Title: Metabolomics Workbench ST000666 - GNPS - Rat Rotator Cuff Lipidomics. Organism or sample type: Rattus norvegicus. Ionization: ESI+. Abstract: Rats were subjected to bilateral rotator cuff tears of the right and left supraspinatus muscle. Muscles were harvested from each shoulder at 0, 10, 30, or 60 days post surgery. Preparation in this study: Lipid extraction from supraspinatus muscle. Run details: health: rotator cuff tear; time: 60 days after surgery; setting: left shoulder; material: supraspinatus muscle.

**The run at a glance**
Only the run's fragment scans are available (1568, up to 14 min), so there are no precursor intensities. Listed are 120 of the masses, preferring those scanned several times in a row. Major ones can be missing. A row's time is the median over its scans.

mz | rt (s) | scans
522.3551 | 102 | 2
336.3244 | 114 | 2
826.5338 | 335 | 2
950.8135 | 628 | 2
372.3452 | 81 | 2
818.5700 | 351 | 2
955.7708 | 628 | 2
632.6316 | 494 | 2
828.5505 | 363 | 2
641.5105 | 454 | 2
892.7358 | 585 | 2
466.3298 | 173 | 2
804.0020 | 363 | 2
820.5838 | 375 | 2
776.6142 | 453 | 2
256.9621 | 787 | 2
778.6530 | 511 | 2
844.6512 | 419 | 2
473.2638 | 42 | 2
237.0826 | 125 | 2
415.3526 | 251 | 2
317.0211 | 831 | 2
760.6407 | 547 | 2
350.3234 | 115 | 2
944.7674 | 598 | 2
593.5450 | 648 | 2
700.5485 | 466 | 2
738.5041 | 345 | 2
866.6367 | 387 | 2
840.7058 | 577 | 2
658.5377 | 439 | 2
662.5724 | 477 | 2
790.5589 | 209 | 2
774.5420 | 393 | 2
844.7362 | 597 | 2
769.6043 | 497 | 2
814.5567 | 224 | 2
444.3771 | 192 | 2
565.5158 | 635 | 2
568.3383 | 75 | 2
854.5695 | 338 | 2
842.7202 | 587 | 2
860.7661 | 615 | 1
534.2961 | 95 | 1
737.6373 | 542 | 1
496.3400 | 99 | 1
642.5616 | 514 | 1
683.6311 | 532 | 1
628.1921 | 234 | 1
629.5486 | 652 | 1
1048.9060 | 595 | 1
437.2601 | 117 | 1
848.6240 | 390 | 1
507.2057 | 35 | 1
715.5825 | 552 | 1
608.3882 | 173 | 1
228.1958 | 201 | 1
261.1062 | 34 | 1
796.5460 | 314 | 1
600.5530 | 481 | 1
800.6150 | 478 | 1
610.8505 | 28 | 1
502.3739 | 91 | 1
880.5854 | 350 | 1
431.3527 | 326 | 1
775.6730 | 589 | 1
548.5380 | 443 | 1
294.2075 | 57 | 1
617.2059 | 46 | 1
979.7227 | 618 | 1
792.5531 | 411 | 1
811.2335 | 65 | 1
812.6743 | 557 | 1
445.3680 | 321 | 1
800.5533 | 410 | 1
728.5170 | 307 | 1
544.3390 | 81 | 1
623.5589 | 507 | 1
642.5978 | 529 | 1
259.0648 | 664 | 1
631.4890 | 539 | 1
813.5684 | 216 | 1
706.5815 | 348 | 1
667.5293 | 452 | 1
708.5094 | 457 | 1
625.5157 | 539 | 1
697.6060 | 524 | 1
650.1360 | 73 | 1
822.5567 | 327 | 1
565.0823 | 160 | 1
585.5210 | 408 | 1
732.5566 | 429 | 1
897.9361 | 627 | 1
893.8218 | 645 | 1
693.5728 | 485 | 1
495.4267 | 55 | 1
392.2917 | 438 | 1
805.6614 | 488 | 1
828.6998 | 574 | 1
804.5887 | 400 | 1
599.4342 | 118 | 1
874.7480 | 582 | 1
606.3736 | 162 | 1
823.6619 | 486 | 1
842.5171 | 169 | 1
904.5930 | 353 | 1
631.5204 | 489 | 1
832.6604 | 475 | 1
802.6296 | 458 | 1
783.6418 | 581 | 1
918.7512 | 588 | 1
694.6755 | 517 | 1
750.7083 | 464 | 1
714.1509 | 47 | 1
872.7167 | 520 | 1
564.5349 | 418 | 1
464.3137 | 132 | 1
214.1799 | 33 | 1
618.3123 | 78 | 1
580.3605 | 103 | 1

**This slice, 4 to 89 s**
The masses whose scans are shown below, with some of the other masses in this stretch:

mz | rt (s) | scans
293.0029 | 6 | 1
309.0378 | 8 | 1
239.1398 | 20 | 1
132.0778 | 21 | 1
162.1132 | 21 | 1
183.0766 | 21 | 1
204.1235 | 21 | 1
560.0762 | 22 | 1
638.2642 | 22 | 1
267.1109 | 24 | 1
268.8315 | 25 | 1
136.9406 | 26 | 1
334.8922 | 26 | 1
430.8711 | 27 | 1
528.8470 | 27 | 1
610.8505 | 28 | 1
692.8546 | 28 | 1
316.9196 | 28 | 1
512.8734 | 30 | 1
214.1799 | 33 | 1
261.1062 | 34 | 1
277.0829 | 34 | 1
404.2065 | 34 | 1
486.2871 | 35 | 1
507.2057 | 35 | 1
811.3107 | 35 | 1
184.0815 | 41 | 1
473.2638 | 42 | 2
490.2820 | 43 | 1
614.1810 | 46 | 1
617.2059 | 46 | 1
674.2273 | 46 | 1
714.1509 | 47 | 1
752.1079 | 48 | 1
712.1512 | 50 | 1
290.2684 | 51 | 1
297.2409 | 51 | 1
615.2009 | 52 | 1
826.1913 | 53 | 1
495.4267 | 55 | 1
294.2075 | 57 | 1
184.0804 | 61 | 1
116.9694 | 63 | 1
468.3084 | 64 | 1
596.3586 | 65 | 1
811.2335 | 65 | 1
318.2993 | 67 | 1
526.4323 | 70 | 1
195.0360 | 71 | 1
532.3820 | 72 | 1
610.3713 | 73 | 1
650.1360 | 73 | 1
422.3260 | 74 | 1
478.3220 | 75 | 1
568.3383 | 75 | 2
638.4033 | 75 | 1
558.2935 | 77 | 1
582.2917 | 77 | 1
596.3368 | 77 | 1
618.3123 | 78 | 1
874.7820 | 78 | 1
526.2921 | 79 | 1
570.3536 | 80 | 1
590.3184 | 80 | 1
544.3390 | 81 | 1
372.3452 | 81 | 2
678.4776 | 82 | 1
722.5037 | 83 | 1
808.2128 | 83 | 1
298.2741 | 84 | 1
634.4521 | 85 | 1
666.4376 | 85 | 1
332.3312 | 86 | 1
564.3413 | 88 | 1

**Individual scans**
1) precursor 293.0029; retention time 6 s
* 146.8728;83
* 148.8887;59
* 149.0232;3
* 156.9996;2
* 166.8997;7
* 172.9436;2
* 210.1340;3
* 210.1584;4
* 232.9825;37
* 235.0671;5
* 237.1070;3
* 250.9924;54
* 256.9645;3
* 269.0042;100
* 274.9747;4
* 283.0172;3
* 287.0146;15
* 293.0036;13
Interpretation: Mass differences fit C2H2O to 250.9924, C2H4O2 to 232.9825.

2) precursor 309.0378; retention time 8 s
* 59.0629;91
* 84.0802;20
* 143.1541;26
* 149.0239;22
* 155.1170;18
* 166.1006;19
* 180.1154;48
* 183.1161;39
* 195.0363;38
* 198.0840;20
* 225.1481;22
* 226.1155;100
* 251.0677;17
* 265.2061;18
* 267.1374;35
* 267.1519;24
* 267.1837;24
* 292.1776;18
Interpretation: By mass alone: 84.0802 C5H10N+.

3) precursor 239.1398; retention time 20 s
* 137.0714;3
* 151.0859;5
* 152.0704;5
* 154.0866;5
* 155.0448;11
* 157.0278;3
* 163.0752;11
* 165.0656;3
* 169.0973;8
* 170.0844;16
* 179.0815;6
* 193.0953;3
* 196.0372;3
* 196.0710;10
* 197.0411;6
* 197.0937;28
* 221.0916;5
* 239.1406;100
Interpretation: Mass differences fit C3H6 to 197.0937. Ion formula probably C12H19N2O3+. The call may need more than this one scan.

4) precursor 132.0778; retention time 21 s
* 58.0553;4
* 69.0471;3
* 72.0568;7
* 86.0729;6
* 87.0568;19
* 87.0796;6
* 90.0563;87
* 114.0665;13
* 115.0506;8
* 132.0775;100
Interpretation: Mass differences fit CH3NO to 87.0568. By mass alone: 115.0506 C4H7N2O2+.

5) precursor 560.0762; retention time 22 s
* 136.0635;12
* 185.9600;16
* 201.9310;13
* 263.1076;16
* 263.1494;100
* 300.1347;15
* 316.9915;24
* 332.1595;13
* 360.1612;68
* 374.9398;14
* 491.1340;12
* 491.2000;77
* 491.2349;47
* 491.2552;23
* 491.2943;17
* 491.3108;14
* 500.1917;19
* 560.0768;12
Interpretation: Composition C15H24N5O14P2+; not identified further. This scan alone may not settle the call.

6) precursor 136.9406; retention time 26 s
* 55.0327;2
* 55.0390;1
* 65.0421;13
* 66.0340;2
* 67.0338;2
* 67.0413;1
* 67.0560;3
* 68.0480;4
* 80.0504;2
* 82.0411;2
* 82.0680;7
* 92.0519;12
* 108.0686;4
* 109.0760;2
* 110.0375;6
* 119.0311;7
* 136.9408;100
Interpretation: No confident match or formula.

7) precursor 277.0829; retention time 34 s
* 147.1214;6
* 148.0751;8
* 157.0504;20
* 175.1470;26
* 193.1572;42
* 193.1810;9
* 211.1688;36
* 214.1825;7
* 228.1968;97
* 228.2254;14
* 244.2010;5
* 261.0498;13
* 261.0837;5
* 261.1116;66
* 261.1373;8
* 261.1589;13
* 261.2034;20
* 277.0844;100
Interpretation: Ion formula probably C13H18KO4+. Another ion of the same compound would help confirm this. Some main peaks are unassigned, so the spectrum may be mixed.

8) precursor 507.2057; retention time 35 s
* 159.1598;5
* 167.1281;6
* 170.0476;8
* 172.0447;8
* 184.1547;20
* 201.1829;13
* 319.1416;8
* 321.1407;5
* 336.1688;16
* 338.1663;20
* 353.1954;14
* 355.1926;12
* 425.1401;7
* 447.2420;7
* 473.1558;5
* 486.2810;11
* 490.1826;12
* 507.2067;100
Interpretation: Mass differences fit NH3 to 490.1826. By mass alone: 159.1598 C7H19N4+.

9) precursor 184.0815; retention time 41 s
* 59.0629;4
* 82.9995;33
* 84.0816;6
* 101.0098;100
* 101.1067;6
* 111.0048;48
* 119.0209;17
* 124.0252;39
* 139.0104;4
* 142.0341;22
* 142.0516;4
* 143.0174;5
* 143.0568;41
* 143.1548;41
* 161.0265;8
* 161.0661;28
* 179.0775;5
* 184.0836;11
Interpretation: Mass differences fit C3H6 to 142.0341. By mass alone: 84.0816 C5H10N+.

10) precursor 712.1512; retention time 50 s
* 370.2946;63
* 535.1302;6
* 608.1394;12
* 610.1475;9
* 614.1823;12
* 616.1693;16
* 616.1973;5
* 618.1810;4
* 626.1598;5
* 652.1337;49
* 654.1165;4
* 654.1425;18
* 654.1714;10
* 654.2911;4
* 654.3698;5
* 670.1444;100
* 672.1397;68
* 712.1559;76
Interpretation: Mass differences fit C2H2O to 670.1444, C2H4O2 to 652.1337.

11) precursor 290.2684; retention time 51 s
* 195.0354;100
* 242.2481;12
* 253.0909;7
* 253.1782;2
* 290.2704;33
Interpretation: Ion formula probably C16H36NO3+. Another ion of the same compound would help confirm this. Some main peaks are unassigned, so the spectrum may be mixed.

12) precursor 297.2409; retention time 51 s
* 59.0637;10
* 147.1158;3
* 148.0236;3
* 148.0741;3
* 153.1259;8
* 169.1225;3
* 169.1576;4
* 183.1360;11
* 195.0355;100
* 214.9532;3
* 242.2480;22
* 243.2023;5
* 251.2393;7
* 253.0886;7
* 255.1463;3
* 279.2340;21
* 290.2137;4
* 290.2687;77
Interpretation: Ion formula probably C18H33O3+. Some main peaks are unassigned, so the spectrum may be mixed.

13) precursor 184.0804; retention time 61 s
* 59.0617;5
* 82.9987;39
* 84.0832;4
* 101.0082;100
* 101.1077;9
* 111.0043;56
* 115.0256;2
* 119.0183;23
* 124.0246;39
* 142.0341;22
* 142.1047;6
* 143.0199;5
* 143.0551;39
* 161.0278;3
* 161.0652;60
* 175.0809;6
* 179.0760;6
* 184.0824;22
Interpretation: Mass differences fit C3H6 to 142.0341.

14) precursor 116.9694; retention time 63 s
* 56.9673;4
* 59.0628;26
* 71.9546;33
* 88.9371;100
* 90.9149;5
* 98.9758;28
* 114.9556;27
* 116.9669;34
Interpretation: Reads as inorganic or metal-containing ion.

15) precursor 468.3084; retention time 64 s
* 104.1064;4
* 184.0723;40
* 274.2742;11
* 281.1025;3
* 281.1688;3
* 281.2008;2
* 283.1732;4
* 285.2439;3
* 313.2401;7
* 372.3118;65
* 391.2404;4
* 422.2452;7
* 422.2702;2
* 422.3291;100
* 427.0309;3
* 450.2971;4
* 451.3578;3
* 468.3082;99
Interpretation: Lipid: LPC 14:0 (C22H46NO7P, [M+H]+).

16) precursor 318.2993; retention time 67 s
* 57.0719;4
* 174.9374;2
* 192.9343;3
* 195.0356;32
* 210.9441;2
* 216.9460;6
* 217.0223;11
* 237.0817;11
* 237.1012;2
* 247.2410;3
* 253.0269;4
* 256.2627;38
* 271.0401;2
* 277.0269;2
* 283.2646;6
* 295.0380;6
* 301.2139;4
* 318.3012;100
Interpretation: Mass differences fit H2O + NH3 to 283.2646. Composition C18H40NO3+; not identified further.

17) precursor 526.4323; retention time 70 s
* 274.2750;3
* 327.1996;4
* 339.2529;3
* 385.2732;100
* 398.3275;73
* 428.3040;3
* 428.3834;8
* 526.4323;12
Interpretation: Ranked ion formulas (unconfirmed): C33H56N3O2+ 0.26.

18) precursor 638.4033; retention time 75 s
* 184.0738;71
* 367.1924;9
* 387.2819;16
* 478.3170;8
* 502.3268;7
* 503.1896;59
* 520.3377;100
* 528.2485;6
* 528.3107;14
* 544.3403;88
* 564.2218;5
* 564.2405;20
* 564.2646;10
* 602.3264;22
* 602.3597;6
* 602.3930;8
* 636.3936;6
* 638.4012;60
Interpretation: Ranked ion formulas (unconfirmed): C38H56NO7+ 0.29.

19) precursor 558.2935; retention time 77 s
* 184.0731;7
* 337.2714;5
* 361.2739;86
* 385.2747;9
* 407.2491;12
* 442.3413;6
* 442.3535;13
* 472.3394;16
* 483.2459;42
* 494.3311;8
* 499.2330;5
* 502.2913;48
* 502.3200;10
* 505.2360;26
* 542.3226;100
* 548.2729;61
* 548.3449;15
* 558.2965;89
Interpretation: Ion formula probably C26H50KNO7P+. Another ion of the same compound would help confirm this.

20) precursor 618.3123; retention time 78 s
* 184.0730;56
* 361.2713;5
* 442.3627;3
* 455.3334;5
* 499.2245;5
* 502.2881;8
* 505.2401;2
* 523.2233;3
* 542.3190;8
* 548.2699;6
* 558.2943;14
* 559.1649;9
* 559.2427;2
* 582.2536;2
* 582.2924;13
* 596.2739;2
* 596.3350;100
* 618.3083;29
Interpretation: Mass differences fit 2 H2O to 582.2924, C2H4O2 to 558.2943.

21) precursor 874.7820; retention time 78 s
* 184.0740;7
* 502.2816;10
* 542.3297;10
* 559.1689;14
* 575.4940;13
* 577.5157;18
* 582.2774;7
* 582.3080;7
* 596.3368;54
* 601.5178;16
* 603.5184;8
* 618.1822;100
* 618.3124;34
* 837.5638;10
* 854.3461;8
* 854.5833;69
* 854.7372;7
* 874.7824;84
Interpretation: Ion formula probably C55H104NO6+. Some main peaks are unassigned, so the spectrum may be mixed.

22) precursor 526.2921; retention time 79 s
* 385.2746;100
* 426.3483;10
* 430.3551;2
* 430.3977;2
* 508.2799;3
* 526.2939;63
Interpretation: Level 3: LPE 22:6 | C27H44NO7P | [M+H]+.

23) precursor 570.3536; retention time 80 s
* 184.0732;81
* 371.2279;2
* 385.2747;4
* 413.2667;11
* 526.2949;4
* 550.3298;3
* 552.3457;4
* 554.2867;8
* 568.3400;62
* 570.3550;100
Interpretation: Ion formula probably C30H53NO7P+.

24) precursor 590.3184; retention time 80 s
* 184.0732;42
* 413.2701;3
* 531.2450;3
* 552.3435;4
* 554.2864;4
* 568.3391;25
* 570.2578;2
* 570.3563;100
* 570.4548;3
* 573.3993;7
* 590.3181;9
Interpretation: Ion formula probably C30H50NNaO7P+. Another ion of the same compound would help confirm this. Some main peaks are unassigned, so the spectrum may be mixed.

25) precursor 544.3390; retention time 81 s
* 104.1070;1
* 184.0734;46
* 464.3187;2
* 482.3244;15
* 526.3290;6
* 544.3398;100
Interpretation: Fragments are those of a lysophosphatidylcholine. Mass fits LPC 20:4, C28H50NO7P, as [M+H]+.

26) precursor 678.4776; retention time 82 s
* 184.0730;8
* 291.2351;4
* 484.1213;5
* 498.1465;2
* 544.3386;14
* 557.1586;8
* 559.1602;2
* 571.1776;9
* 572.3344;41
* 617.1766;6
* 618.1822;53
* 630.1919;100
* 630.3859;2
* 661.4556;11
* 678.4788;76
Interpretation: Mass differences fit NH3 to 661.4556. Ion formula probably C35H68NO11+. This scan alone may not settle the call. Some main peaks are unassigned, so the spectrum may be mixed.

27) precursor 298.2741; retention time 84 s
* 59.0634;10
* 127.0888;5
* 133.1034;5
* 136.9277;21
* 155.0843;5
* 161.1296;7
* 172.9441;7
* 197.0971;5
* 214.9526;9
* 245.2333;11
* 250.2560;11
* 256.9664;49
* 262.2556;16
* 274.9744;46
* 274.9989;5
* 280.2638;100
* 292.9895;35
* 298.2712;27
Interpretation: Mass differences fit H2O to 280.2638. Likely formula C18H35NO2 ([M+H]+, ion C18H36NO2+).

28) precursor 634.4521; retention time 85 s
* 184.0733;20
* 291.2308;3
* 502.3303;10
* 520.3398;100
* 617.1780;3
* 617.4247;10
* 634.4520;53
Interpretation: Tentatively Nonoxynol-9, CCCCCCCCCc1ccc(OCCOCCOCCOCCOCCOCCOCCOCCOCCO)cc1 (C33H60O10, [M+NH4]+). This scan alone may not settle the call.
Chance of each structure for C33H60O10 [M+NH4]+:
  Nonoxynol-9, CCCCCCCCCc1ccc(OCCOCCOCCOCCOCCOCCOCCOCCOCCO)cc1 65%
  CCC(C)CCC(CC)c1ccc(OCCOCCOCCOCCOCCOCCOCCOCCOCCO)cc1 5%
  CCC(C)CC(C)(CC)c1ccc(OCCOCCOCCOCCOCCOCCOCCOCCOCCO)cc1 4%
  CCCCCCC(C)(C)c1ccc(OCCOCCOCCOCCOCCOCCOCCOCCOCCO)cc1 3%
  not listed 23%

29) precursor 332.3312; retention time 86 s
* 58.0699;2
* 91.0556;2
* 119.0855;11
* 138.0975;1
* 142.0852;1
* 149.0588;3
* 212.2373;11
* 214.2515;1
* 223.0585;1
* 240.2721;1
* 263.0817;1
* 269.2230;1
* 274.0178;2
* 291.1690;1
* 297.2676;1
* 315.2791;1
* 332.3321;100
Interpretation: Tentatively Benzyl-dimethyl-tetradecylammonium, CCCCCCCCCCCCCC[N+](C)(C)Cc1ccccc1 or a related isomer (C23H42N, [M]+). Class: Benzene and substituted derivatives. This scan alone may not settle the call.
Chance of each structure for C23H42N [M]+:
  Benzyl-dimethyl-tetradecylammonium, CCCCCCCCCCCCCC[N+](C)(C)Cc1ccccc1 14%
  dodecyl-[(3-ethylphenyl)methyl]-dimethylazanium, CCCCCCCCCCCC[N+](C)(C)Cc1cccc(CC)c1 6%
  dodecyl-[(4-ethylphenyl)methyl]-dimethylazanium, CCCCCCCCCCCC[N+](C)(C)Cc1ccc(CC)cc1 3%
  not listed 77%

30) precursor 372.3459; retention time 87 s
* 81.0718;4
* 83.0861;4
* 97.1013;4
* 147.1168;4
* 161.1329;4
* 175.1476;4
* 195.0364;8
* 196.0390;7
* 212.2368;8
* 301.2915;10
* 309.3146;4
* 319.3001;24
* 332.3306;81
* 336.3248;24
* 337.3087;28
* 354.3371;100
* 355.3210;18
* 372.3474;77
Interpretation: Composition C22H46NO3+; not identified further.

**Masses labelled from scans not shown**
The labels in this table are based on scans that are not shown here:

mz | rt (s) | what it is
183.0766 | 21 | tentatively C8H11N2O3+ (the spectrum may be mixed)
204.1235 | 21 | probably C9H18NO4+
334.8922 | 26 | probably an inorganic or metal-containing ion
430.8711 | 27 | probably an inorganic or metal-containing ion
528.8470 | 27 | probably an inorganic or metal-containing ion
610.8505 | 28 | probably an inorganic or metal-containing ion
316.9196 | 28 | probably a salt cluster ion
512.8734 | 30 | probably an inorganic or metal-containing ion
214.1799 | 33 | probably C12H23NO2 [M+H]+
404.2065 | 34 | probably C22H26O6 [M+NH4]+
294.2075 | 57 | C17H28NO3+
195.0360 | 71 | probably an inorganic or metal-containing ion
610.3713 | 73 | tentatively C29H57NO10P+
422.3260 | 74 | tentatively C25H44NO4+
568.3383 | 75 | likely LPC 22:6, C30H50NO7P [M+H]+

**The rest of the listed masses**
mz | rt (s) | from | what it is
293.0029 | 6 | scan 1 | not assigned
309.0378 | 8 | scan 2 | not assigned
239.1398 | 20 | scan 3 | tentatively C12H19N2O3+
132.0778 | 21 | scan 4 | not assigned
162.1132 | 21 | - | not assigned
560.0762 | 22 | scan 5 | probably C15H24N5O14P2+
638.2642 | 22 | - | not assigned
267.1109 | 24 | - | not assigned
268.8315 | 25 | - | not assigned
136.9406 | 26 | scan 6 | not assigned
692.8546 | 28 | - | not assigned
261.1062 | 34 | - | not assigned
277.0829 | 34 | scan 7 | tentatively C13H18KO4+ (the spectrum may be mixed)
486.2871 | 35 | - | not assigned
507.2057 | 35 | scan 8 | not assigned
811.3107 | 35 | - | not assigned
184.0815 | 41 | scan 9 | not assigned
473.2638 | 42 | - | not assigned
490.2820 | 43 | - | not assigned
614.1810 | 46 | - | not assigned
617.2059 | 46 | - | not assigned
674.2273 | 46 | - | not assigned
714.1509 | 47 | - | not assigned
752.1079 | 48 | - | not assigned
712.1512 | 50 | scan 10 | not assigned
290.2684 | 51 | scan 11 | tentatively C16H36NO3+ (the spectrum may be mixed)
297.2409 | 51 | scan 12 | tentatively C18H33O3+ (the spectrum may be mixed)
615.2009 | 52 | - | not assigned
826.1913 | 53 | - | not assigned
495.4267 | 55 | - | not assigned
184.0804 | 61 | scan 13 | not assigned
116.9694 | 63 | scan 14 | probably an inorganic or metal-containing ion
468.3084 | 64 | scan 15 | LPC 14:0, C22H46NO7P [M+H]+
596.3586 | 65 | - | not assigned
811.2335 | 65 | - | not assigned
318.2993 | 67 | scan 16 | probably C18H40NO3+
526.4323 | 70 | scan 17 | not assigned
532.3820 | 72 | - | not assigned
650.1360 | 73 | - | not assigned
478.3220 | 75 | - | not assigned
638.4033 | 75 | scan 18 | not assigned
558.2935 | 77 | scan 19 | tentatively C26H50KNO7P+
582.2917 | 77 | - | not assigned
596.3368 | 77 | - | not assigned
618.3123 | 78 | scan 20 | not assigned
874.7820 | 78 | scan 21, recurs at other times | tentatively C55H104NO6+ (the spectrum may be mixed) (perhaps background, or a peak's tail)
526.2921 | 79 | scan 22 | LPE 22:6, C27H44NO7P [M+H]+
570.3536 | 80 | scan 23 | tentatively C30H53NO7P+
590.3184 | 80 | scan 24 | tentatively C30H50NNaO7P+ (the spectrum may be mixed)
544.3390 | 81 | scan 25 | LPC 20:4, C28H50NO7P [M+H]+
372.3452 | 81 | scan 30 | C22H46NO3+
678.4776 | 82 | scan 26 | tentatively C35H68NO11+ (the spectrum may be mixed)
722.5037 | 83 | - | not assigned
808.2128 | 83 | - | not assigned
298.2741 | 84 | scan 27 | probably C18H35NO2 [M+H]+
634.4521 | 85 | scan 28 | tentatively Nonoxynol-9, C33H60O10 [M+NH4]+, usually a lab contaminant
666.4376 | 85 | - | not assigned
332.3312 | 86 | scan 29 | tentatively Benzyl-dimethyl-tetradecylammonium or an isomer, C23H42N [M]+, usually a lab contaminant
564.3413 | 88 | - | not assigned